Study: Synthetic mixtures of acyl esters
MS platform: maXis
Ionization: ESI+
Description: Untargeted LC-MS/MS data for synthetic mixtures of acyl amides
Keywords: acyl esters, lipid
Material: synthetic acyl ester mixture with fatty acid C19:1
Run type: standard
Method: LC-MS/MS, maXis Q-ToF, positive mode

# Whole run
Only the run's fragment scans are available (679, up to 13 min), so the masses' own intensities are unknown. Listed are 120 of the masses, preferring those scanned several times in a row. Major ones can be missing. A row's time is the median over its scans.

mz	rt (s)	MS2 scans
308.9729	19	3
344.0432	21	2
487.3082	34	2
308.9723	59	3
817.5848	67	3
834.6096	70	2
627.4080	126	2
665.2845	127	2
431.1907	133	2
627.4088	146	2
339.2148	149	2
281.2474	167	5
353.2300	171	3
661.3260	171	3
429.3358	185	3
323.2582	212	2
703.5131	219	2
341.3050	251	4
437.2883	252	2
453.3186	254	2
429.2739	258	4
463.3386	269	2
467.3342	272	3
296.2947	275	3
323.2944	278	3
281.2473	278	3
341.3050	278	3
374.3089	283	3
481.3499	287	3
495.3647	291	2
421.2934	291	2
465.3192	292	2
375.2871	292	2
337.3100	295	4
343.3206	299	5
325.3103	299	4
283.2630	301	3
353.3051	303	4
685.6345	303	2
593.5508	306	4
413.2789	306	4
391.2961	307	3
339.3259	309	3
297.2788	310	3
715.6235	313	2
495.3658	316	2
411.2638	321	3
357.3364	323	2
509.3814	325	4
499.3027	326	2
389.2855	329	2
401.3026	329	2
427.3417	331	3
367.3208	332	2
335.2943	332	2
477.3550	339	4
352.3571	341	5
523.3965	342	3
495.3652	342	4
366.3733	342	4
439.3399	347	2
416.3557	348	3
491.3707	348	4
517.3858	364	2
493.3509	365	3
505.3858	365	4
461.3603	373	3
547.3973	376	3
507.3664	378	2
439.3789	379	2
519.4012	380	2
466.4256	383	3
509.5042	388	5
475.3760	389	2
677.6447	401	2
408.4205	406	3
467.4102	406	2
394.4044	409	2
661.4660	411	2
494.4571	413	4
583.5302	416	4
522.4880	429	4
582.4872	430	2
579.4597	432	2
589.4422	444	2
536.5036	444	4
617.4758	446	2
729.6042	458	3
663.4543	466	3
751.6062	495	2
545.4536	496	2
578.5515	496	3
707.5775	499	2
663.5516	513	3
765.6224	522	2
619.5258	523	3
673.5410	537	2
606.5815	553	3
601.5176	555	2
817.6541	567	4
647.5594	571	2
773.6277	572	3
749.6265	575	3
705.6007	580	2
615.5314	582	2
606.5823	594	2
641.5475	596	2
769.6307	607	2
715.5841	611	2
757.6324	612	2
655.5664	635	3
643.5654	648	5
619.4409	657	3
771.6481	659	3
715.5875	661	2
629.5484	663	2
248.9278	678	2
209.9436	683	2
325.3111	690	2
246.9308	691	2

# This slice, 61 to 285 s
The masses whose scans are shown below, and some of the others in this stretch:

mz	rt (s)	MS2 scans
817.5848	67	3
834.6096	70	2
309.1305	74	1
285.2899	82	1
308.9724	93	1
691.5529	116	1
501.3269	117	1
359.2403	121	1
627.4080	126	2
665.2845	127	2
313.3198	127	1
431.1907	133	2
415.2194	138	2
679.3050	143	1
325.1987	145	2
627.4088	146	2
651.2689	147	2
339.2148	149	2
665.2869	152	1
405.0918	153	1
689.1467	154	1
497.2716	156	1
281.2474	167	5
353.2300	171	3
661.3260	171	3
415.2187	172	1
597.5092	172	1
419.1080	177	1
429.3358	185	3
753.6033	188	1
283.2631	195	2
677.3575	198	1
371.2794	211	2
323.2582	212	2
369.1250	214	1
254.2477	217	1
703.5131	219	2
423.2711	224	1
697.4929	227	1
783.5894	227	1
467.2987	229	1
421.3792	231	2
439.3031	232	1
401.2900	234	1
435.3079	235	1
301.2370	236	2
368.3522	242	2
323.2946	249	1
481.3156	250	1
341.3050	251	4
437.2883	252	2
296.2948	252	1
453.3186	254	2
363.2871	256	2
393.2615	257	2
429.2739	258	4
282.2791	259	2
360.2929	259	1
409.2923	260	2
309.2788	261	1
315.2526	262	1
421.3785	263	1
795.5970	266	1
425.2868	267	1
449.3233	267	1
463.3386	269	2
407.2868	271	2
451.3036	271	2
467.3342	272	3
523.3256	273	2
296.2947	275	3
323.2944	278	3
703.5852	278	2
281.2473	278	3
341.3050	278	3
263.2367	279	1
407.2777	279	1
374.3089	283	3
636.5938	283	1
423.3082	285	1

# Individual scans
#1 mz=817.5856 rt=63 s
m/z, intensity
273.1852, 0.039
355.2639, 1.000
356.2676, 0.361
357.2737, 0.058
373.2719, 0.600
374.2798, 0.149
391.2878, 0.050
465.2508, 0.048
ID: The ion is C48H81O10+. Class: Steroids and steroid derivatives.
Peaks: 374.2798: C24H38O3+•; 373.2719: C24H37O3+; 355.2639: C24H35O2+

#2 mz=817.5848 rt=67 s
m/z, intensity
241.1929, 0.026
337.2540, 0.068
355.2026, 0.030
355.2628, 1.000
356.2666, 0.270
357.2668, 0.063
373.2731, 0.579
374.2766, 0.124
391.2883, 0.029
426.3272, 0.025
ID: The ion is C48H81O10+. Class: Steroids and steroid derivatives.
Peaks: 373.2731: C24H37O3+; 355.2628: C24H35O2+

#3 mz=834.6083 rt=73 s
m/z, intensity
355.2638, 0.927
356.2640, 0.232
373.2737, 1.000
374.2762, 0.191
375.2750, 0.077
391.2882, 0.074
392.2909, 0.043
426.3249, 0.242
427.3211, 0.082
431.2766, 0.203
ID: The ion is C48H84NO10+. Class: Steroids and steroid derivatives.
Peaks: 431.2766: C26H39O5+; 427.3211: C28H43O3+; 375.2750: C20H39O6+; 373.2737: C24H37O3+; 355.2638: C24H35O2+

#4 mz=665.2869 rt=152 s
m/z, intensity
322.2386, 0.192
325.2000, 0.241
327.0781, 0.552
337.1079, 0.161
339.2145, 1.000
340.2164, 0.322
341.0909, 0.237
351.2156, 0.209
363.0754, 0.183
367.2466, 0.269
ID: Formula: undetermined. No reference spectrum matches.

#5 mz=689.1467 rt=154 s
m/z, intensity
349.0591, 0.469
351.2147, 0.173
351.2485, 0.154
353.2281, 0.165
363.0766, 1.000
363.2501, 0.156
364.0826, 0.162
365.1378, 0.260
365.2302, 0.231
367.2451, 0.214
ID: Ranked ion formulas (unconfirmed): C22H35N4O17P2+, score 0.34. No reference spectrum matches.

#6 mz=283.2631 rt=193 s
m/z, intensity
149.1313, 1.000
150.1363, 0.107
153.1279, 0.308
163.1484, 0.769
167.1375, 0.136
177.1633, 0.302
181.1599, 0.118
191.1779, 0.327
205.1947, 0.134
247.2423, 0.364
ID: The ion is C18H35O2+. May be an in-source fragment.
Peaks: 247.2423: C18H31+ (loss of 2 H2O); 205.1947: C15H25+; 153.1279: C10H17O+ (loss of C8H18O)

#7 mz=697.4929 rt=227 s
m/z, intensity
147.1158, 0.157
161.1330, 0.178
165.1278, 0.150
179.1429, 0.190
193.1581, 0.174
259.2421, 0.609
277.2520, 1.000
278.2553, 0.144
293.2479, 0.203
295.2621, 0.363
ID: Fragments with one fitting formula: 165.1278 C11H17O+, 147.1158 C11H15+. Formula: undetermined. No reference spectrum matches.

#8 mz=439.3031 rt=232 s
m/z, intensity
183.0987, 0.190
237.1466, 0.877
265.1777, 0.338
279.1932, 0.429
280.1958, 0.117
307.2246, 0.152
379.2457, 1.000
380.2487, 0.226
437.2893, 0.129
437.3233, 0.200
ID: Best ion formula, uncertain: C23H44NaO6+.
Peaks: 379.2457: C20H36NaO5+ (loss of C3H8O); 307.2246: C17H32NaO3+ (loss of C6H12O3); 279.1932: C15H28NaO3+ (loss of C8H16O3); 265.1777: C14H26NaO3+ (loss of C9H18O3); 237.1466: C12H22NaO3+; 183.0987: C8H16NaO3+

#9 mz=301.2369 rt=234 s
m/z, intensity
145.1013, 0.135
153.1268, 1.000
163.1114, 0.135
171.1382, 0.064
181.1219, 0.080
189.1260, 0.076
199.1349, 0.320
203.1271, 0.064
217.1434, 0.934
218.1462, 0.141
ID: Likely formula C17H32O4 ([M+H]+, ion C17H33O4+). Class: Fatty Acyls.
Possible structures for C17H32O4 [M+H]+ (probability): dipropan-2-yl undecanedioate, CC(C)OC(=O)CCCCCCCCCC(=O)OC(C)C: 0.18; 11-hexoxy-11-oxoundecanoic acid, CCCCCCOC(=O)CCCCCCCCCC(=O)O: 0.12; other: 0.70
Peaks: 217.1434: C11H21O4+ (loss of C6H12); 203.1271: C10H19O4+ (loss of C7H14); 171.1382: C10H19O2+ (loss of C7H14O2); 163.1114: C11H15O+; 153.1268: C10H17O+ (loss of C7H16O3); 145.1013: C11H13+

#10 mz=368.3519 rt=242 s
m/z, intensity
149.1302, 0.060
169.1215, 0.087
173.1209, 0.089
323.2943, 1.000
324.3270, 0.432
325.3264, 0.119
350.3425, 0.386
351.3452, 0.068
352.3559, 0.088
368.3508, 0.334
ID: Likely formula C23H45NO2 ([M+H]+, ion C23H46NO2+).
Possible structures for C23H45NO2 [M+H]+ (probability): C=C(CCCC(C)CCCC(C)CCCC(C)C)C(=O)OCCN(C)C: 0.12; 3-(dimethylamino)propyl (Z)-octadec-9-enoate, CCCCCCCCC=CCCCCCCCC(=O)OCCCN(C)C (in silico): 0.10; 2-(dimethylamino)ethyl (Z)-nonadec-10-enoate, CCCCCCCCC=CCCCCCCCCC(=O)OCCN(C)C: 0.08; 1-(dimethylamino)propyl (Z)-octadec-9-enoate, CCCCCCCCC=CCCCCCCCC(=O)OC(CC)N(C)C: 0.03; other: 0.67
Peaks: 368.3508: precursor; 350.3425: C23H44NO+ (loss of H2O); 324.3270: C21H42NO+ (loss of C2H4O); 323.2943: C21H39O2+ (loss of C2H7N); 169.1215: C10H17O2+ (loss of C13H29N)

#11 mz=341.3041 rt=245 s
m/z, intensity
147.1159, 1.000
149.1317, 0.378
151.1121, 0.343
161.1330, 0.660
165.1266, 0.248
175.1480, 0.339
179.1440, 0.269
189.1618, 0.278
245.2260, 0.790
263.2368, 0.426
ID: Likely formula C21H40O3 ([M+H]+, ion C21H41O3+). Class: Fatty Acyls.
Possible structures for C21H40O3 [M+H]+ (probability): 12-propan-2-yloxyoctadec-9-enoic acid, CCCCCCC(CC=CCCCCCCCC(=O)O)OC(C)C: 0.10; other: 0.90
Peaks: 263.2368: C18H31O+; 245.2260: C18H29+; 175.1480: C13H19+; 165.1266: C11H17O+; 161.1330: C12H17+; 151.1121: C10H15O+; 147.1159: C11H15+

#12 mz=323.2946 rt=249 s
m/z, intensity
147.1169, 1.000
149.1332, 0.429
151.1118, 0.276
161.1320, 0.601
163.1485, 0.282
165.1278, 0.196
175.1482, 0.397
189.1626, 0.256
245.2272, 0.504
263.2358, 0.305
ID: Comes out with scan 11, and the two masses fit one molecule, C21H40O3, as [M+H]+ there and [M+H-H2O]+ here. Without that clue: Tentatively the lipid FA 18:2 ester of isopropanol (C21H38O2, [M+H]+).
Peaks: 263.2358: C18H31O+ (loss of C3H8O); 175.1482: C13H19+; 165.1278: C11H17O+ (loss of C10H22O); 163.1485: C12H19+ (loss of C9H20O2); 161.1320: C12H17+; 151.1118: C10H15O+ (loss of C11H24O); 147.1169: C11H15+

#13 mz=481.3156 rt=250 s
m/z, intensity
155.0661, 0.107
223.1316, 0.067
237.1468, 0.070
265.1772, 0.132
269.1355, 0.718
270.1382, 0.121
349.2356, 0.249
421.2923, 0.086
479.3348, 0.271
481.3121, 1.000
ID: Best ion formula, uncertain: C25H46NaO7+.
Peaks: 481.3121: precursor; 421.2923: C23H42NaO5+ (loss of C2H4O2); 349.2356: C19H34NaO4+ (loss of C6H12O3); 269.1355: C12H22NaO5+; 265.1772: C14H26NaO3+; 237.1468: C12H22NaO3+; 223.1316: C13H19O3+

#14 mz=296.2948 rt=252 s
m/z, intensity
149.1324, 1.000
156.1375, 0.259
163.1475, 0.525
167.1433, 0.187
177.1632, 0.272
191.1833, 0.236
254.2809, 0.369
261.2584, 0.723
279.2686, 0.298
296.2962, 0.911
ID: Losses from the precursor: NH3 to 279.2686. Ranked ion formulas (unconfirmed): C19H38NO+, score 0.92. If right, neutral C19H37NO, [M+H]+. Under C19H38NO+: fragments: 279.2686 C19H35O+, 261.2584 C19H33+, 167.1433 C11H19O+, 156.1375 C9H18NO+. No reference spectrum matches.

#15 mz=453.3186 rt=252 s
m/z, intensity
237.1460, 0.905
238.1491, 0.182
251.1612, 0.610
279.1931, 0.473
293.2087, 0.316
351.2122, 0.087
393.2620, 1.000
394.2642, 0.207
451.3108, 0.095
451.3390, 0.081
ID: Best ion formula, uncertain: C24H46NaO6+.
Peaks: 393.2620: C21H38NaO5+ (loss of C3H8O); 351.2122: C18H32NaO5+ (loss of C6H14O); 293.2087: C16H30NaO3+ (loss of C8H16O3); 279.1931: C15H28NaO3+ (loss of C9H18O3); 251.1612: C13H24NaO3+; 237.1460: C12H22NaO3+

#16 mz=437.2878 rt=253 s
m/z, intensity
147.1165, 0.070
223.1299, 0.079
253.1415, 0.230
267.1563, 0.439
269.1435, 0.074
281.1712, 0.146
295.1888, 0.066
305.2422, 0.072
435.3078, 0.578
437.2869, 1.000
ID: Likely formula C23H42O6 ([M+Na]+, ion C23H42NaO6+). A better scan would help confirm this.
Peaks: 437.2869: precursor; 281.1712: C14H26NaO4+ (loss of C9H16O2); 267.1563: C13H24NaO4+ (loss of C10H18O2); 253.1415: C12H22NaO4+ (loss of C11H20O2); 223.1299: C11H20NaO3+; 147.1165: C11H15+

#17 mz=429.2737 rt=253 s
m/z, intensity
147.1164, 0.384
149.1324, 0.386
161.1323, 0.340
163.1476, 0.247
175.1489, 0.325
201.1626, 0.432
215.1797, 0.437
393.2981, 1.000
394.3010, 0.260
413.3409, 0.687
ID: Fragments with one fitting formula: 163.1476 C12H19+, 161.1323 C12H17+, 147.1164 C11H15+. Formula: undetermined. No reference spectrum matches.

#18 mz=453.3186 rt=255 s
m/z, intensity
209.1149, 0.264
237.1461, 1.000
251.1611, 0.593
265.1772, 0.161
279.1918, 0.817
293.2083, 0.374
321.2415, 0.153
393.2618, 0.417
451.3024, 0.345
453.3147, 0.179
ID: Best ion formula, uncertain: C24H46NaO6+.
Peaks: 453.3147: precursor; 393.2618: C21H38NaO5+ (loss of C3H8O); 293.2083: C16H30NaO3+ (loss of C8H16O3); 279.1918: C15H28NaO3+ (loss of C9H18O3); 265.1772: C14H26NaO3+ (loss of C10H20O3); 251.1611: C13H24NaO3+; 237.1461: C12H22NaO3+; 209.1149: C10H18NaO3+

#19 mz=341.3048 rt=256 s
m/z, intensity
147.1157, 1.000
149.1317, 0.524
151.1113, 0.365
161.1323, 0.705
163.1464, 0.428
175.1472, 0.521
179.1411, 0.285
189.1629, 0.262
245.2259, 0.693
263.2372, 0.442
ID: Likely formula C21H40O3 ([M+H]+, ion C21H41O3+). Class: Fatty Acyls.
Possible structures for C21H40O3 [M+H]+ (probability): 12-propan-2-yloxyoctadec-9-enoic acid, CCCCCCC(CC=CCCCCCCCC(=O)O)OC(C)C: 0.10; other: 0.90
Peaks: 263.2372: C18H31O+; 245.2259: C18H29+; 175.1472: C13H19+; 161.1323: C12H17+; 151.1113: C10H15O+; 147.1157: C11H15+

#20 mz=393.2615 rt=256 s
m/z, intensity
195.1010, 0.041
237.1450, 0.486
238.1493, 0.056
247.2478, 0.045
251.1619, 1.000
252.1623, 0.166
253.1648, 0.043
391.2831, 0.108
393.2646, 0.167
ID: Formula: undetermined. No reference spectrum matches.

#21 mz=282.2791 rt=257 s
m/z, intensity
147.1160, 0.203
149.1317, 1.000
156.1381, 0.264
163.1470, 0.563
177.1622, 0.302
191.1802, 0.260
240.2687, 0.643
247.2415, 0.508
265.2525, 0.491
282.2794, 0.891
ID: Likely formula C18H35NO ([M+H]+, ion C18H36NO+).
Peaks: 282.2794: precursor; 265.2525: C18H33O+ (loss of NH3); 247.2415: C18H31+ (loss of H2O + NH3); 240.2687: C16H34N+ (loss of C2H2O); 156.1381: C9H18NO+ (loss of C9H18); 147.1160: C11H15+

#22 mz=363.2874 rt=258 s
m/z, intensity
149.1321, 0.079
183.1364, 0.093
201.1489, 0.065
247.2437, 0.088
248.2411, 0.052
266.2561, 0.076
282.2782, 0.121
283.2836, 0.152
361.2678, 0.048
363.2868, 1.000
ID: The ion is C21H40NaO3+. Another ion of the same compound would help confirm this.

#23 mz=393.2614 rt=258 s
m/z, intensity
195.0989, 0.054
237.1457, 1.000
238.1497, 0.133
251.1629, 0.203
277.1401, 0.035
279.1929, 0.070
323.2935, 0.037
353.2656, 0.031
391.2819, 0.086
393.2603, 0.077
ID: Ranked ion formulas (unconfirmed): C21H38NaO5+, score 0.10. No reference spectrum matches.

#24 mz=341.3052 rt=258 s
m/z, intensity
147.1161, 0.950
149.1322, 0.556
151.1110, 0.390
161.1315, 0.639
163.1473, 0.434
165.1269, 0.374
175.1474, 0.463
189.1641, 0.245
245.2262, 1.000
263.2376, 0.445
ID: Likely formula C21H40O3 ([M+H]+, ion C21H41O3+). Class: Fatty Acyls.
Possible structures for C21H40O3 [M+H]+ (probability): 12-propan-2-yloxyoctadec-9-enoic acid, CCCCCCC(CC=CCCCCCCCC(=O)O)OC(C)C: 0.10; other: 0.90
Peaks: 263.2376: C18H31O+; 245.2262: C18H29+; 175.1474: C13H19+; 165.1269: C11H17O+; 163.1473: C12H19+; 161.1315: C12H17+; 151.1110: C10H15O+; 147.1161: C11H15+

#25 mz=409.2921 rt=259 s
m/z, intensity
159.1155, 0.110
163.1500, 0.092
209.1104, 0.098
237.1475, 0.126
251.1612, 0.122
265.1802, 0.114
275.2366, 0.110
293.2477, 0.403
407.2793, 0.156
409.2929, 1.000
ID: Best ion formula, uncertain: C22H42NaO5+. Another ion of the same compound would help confirm this.
Peaks: 409.2929: precursor; 293.2477: C19H33O2+; 275.2366: C19H31O+; 251.1612: C13H24NaO3+ (loss of C9H18O2)

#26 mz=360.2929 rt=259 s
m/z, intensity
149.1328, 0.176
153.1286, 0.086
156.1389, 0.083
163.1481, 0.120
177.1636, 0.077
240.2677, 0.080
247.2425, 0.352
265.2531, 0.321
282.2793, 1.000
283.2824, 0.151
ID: Ranked ion formulas (unconfirmed): C20H42NO2S+, score 0.12. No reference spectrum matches.

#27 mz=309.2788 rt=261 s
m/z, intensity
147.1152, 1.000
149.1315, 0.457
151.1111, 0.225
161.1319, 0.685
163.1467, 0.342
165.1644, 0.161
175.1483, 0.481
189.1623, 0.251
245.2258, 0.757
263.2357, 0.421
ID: The ion is C20H37O2+. Class: Fatty Acyls.
Peaks: 263.2357: C18H31O+ (loss of C2H6O); 245.2258: C18H29+; 165.1644: C12H21+ (loss of C8H16O2); 161.1319: C12H17+; 151.1111: C10H15O+ (loss of C10H22O)

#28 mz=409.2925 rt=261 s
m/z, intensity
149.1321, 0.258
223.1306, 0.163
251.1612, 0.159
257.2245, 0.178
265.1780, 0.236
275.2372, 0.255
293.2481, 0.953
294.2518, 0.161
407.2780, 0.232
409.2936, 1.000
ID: Best ion formula, uncertain: C22H42NaO5+. Another ion of the same compound would help confirm this.
Peaks: 409.2936: precursor; 293.2481: C19H33O2+; 275.2372: C19H31O+; 265.1780: C14H26NaO3+ (loss of C8H16O2); 251.1612: C13H24NaO3+ (loss of C9H18O2); 223.1306: C11H20NaO3+ (loss of C11H22O2)

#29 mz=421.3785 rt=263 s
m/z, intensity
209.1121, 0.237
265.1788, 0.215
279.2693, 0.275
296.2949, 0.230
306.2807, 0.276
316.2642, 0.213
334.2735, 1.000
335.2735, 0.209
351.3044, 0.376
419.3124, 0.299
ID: Ranked ion formulas (unconfirmed): C26H49N2O2+, score 0.25. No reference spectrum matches.

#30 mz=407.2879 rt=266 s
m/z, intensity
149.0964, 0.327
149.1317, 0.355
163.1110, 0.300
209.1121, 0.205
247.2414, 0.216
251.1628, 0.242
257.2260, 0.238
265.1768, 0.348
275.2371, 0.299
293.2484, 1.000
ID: Fragments with one fitting formula: 149.0964 C10H13O+. Formula: undetermined. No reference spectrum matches.

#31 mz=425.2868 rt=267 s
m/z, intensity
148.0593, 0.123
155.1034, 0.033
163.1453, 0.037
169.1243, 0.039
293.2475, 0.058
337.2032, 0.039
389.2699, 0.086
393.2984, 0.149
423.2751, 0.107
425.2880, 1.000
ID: Formula: undetermined. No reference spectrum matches.

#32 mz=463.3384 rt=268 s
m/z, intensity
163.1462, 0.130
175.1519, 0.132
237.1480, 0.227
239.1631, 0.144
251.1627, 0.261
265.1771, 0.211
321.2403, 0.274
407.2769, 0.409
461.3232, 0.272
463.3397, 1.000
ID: Best ion formula, uncertain: C26H48NaO5+. A better scan would help confirm this.
Peaks: 463.3397: precursor; 407.2769: C22H40NaO5+ (loss of C4H8); 265.1771: C14H26NaO3+ (loss of C12H22O2); 251.1627: C15H23O3+; 239.1631: C14H23O3+; 237.1480: C14H21O3+

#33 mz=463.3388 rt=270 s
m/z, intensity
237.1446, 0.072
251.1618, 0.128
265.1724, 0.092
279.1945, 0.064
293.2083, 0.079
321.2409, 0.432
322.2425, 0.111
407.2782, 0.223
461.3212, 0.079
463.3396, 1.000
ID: Best ion formula, uncertain: C26H48NaO5+. A better scan would help confirm this.
Peaks: 463.3396: precursor; 293.2083: C16H30NaO3+ (loss of C10H18O2); 279.1945: C17H27O3+; 251.1618: C13H24NaO3+; 237.1446: C12H22NaO3+

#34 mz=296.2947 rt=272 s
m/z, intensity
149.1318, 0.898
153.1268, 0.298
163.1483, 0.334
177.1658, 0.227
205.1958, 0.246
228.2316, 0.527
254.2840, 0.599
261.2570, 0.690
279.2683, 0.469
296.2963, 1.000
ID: Losses from the precursor: NH3 to 279.2683, H2O + NH3 to 261.2570, C2H2O to 254.2840, C5H8 to 228.2316. Ranked ion formulas (unconfirmed): C19H38NO+, score 0.94. If right, neutral C19H37NO, [M+H]+. Under C19H38NO+: assigned product ions: 279.2683 C19H35O+, 261.2570 C19H33+, 254.2840 C17H36N+, 228.2316 C14H30NO+, 153.1268 C10H17O+. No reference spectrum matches.

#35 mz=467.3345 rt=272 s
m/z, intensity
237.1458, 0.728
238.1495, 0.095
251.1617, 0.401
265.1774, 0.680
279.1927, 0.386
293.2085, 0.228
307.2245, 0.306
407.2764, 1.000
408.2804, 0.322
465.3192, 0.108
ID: Ranked ion formulas (unconfirmed): C25H48NaO6+, score 0.10. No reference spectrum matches.

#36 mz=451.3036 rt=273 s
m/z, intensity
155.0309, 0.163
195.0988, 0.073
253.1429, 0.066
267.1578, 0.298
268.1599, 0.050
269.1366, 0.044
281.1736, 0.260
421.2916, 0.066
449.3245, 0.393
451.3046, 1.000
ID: Likely formula C24H44O6 ([M+Na]+, ion C24H44NaO6+).
Possible structures for C24H44O6 [M+Na]+ (probability): Sorbitan monooleate, CCCCCCCCC=CCCCCCCCC(=O)OCC(O)C1OCC(O)C1O: 0.06; Triheptanoin, CCCCCCC(=O)OCC(COC(=O)CCCCCC)OC(=O)CCCCCC: 0.05; other: 0.89
Peaks: 451.3046: precursor; 421.2916: C23H42NaO5+ (loss of CH2O); 281.1736: C16H25O4+; 267.1578: C15H23O4+; 253.1429: C14H21O4+; 195.0988: C9H16NaO3+; 155.0309: C5H8NaO4+

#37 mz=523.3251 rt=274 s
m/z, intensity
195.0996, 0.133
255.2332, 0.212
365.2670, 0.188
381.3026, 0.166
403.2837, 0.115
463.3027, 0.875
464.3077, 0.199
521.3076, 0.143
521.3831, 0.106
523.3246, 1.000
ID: Best ion formula, uncertain: C27H48NaO8+.
Possible structures for C27H48O8 [M+Na]+ (probability): 2,3-diacetyloxypropyl 12-acetyloxyoctadecanoate, CCCCCCC(CCCCCCCCCCC(=O)OCC(COC(C)=O)OC(C)=O)OC(C)=O: 0.38; 2,3-diacetyloxypropyl 3-acetyloxyoctadecanoate, CCCCCCCCCCCCCCCC(CC(=O)OCC(COC(C)=O)OC(C)=O)OC(C)=O: 0.05; other: 0.57
Peaks: 523.3246: precursor; 463.3027: C25H44NaO6+ (loss of C2H4O2); 403.2837: C25H39O4+; 195.0996: C9H16NaO3+

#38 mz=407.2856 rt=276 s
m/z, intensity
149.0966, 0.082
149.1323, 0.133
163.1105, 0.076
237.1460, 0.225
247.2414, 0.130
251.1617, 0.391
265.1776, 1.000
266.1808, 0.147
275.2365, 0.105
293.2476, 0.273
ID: Formula: undetermined. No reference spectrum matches.

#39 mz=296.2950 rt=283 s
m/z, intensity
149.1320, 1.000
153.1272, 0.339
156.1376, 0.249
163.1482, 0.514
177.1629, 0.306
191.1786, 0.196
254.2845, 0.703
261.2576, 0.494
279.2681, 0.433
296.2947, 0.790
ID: The ion is C19H38NO+.
Peaks: 296.2947: precursor; 279.2681: C19H35O+ (loss of NH3); 261.2576: C19H33+ (loss of H2O + NH3); 254.2845: C17H36N+ (loss of C2H2O); 156.1376: C9H18NO+ (loss of C10H20); 153.1272: C10H17O+ (loss of C9H21N)

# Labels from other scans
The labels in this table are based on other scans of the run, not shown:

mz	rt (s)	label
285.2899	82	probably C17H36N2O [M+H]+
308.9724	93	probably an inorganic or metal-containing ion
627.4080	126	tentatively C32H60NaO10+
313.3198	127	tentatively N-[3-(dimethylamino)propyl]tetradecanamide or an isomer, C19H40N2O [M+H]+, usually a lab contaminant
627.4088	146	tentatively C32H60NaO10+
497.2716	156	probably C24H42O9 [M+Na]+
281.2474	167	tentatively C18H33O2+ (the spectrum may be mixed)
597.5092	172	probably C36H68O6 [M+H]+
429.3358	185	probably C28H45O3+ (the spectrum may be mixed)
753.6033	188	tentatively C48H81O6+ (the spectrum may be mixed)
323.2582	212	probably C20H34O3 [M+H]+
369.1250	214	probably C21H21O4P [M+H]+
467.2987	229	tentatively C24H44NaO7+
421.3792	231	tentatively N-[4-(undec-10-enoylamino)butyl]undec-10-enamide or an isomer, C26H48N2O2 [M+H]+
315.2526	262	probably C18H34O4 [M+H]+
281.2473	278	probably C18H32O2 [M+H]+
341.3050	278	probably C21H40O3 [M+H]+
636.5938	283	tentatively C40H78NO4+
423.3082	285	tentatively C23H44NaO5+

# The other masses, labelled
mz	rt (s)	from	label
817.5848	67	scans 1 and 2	C48H81O10+
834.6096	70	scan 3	C48H84NO10+
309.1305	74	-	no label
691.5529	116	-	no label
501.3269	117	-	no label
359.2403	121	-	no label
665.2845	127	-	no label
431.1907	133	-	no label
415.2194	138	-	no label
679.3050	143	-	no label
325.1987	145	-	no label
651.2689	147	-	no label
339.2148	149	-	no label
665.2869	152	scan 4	no label
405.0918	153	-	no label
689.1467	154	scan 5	no label
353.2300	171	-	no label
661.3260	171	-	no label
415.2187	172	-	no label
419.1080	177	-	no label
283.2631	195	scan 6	probably C18H35O2+
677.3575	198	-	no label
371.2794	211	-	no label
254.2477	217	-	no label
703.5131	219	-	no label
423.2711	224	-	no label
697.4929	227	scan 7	no label
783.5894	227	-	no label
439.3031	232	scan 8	tentatively C23H44NaO6+
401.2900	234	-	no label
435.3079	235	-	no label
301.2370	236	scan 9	probably C17H32O4 [M+H]+
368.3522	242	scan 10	probably C23H45NO2 [M+H]+
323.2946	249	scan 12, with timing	tentatively FA 18:2 ester of isopropanol, C21H38O2 [M+H]+, though it may just be [M+H-H2O]+ of the molecule that gives 341.3050 (C21H40O3)
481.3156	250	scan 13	tentatively C25H46NaO7+
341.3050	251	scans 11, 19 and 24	probably C21H40O3 [M+H]+
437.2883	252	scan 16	probably C23H42O6 [M+Na]+
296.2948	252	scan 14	no label
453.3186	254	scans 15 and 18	tentatively C24H46NaO6+
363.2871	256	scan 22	probably C21H40NaO3+
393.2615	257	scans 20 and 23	no label
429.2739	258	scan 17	no label
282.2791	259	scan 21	probably C18H35NO [M+H]+
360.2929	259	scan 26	no label
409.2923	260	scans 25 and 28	tentatively C22H42NaO5+
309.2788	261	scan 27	C20H37O2+
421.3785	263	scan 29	no label
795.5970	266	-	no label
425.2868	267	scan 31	no label
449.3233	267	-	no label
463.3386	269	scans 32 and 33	tentatively C26H48NaO5+
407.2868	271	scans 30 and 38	no label
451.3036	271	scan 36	probably C24H44O6 [M+Na]+
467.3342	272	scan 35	no label
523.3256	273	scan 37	tentatively C27H48NaO8+
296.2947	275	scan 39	C19H38NO+
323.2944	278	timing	probably [M+H-H2O]+ of the molecule that gives 341.3050 (C21H40O3)
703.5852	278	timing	probably [2M+Na]+ of the molecule that gives 341.3050 (C21H40O3)
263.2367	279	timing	probably [M+H-H2O]+ of the molecule that gives 281.2473 (C18H32O2)
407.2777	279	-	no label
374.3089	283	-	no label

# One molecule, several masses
- At 278 s, 2 masses probably come from one molecule, C18H32O2: 281.2473 [M+H]+ and 263.2367 [M+H-H2O]+.
- At 278 s, 3 masses probably come from one molecule, C21H40O3: 341.3050 [M+H]+, 323.2944 [M+H-H2O]+ and 703.5852 [2M+Na]+.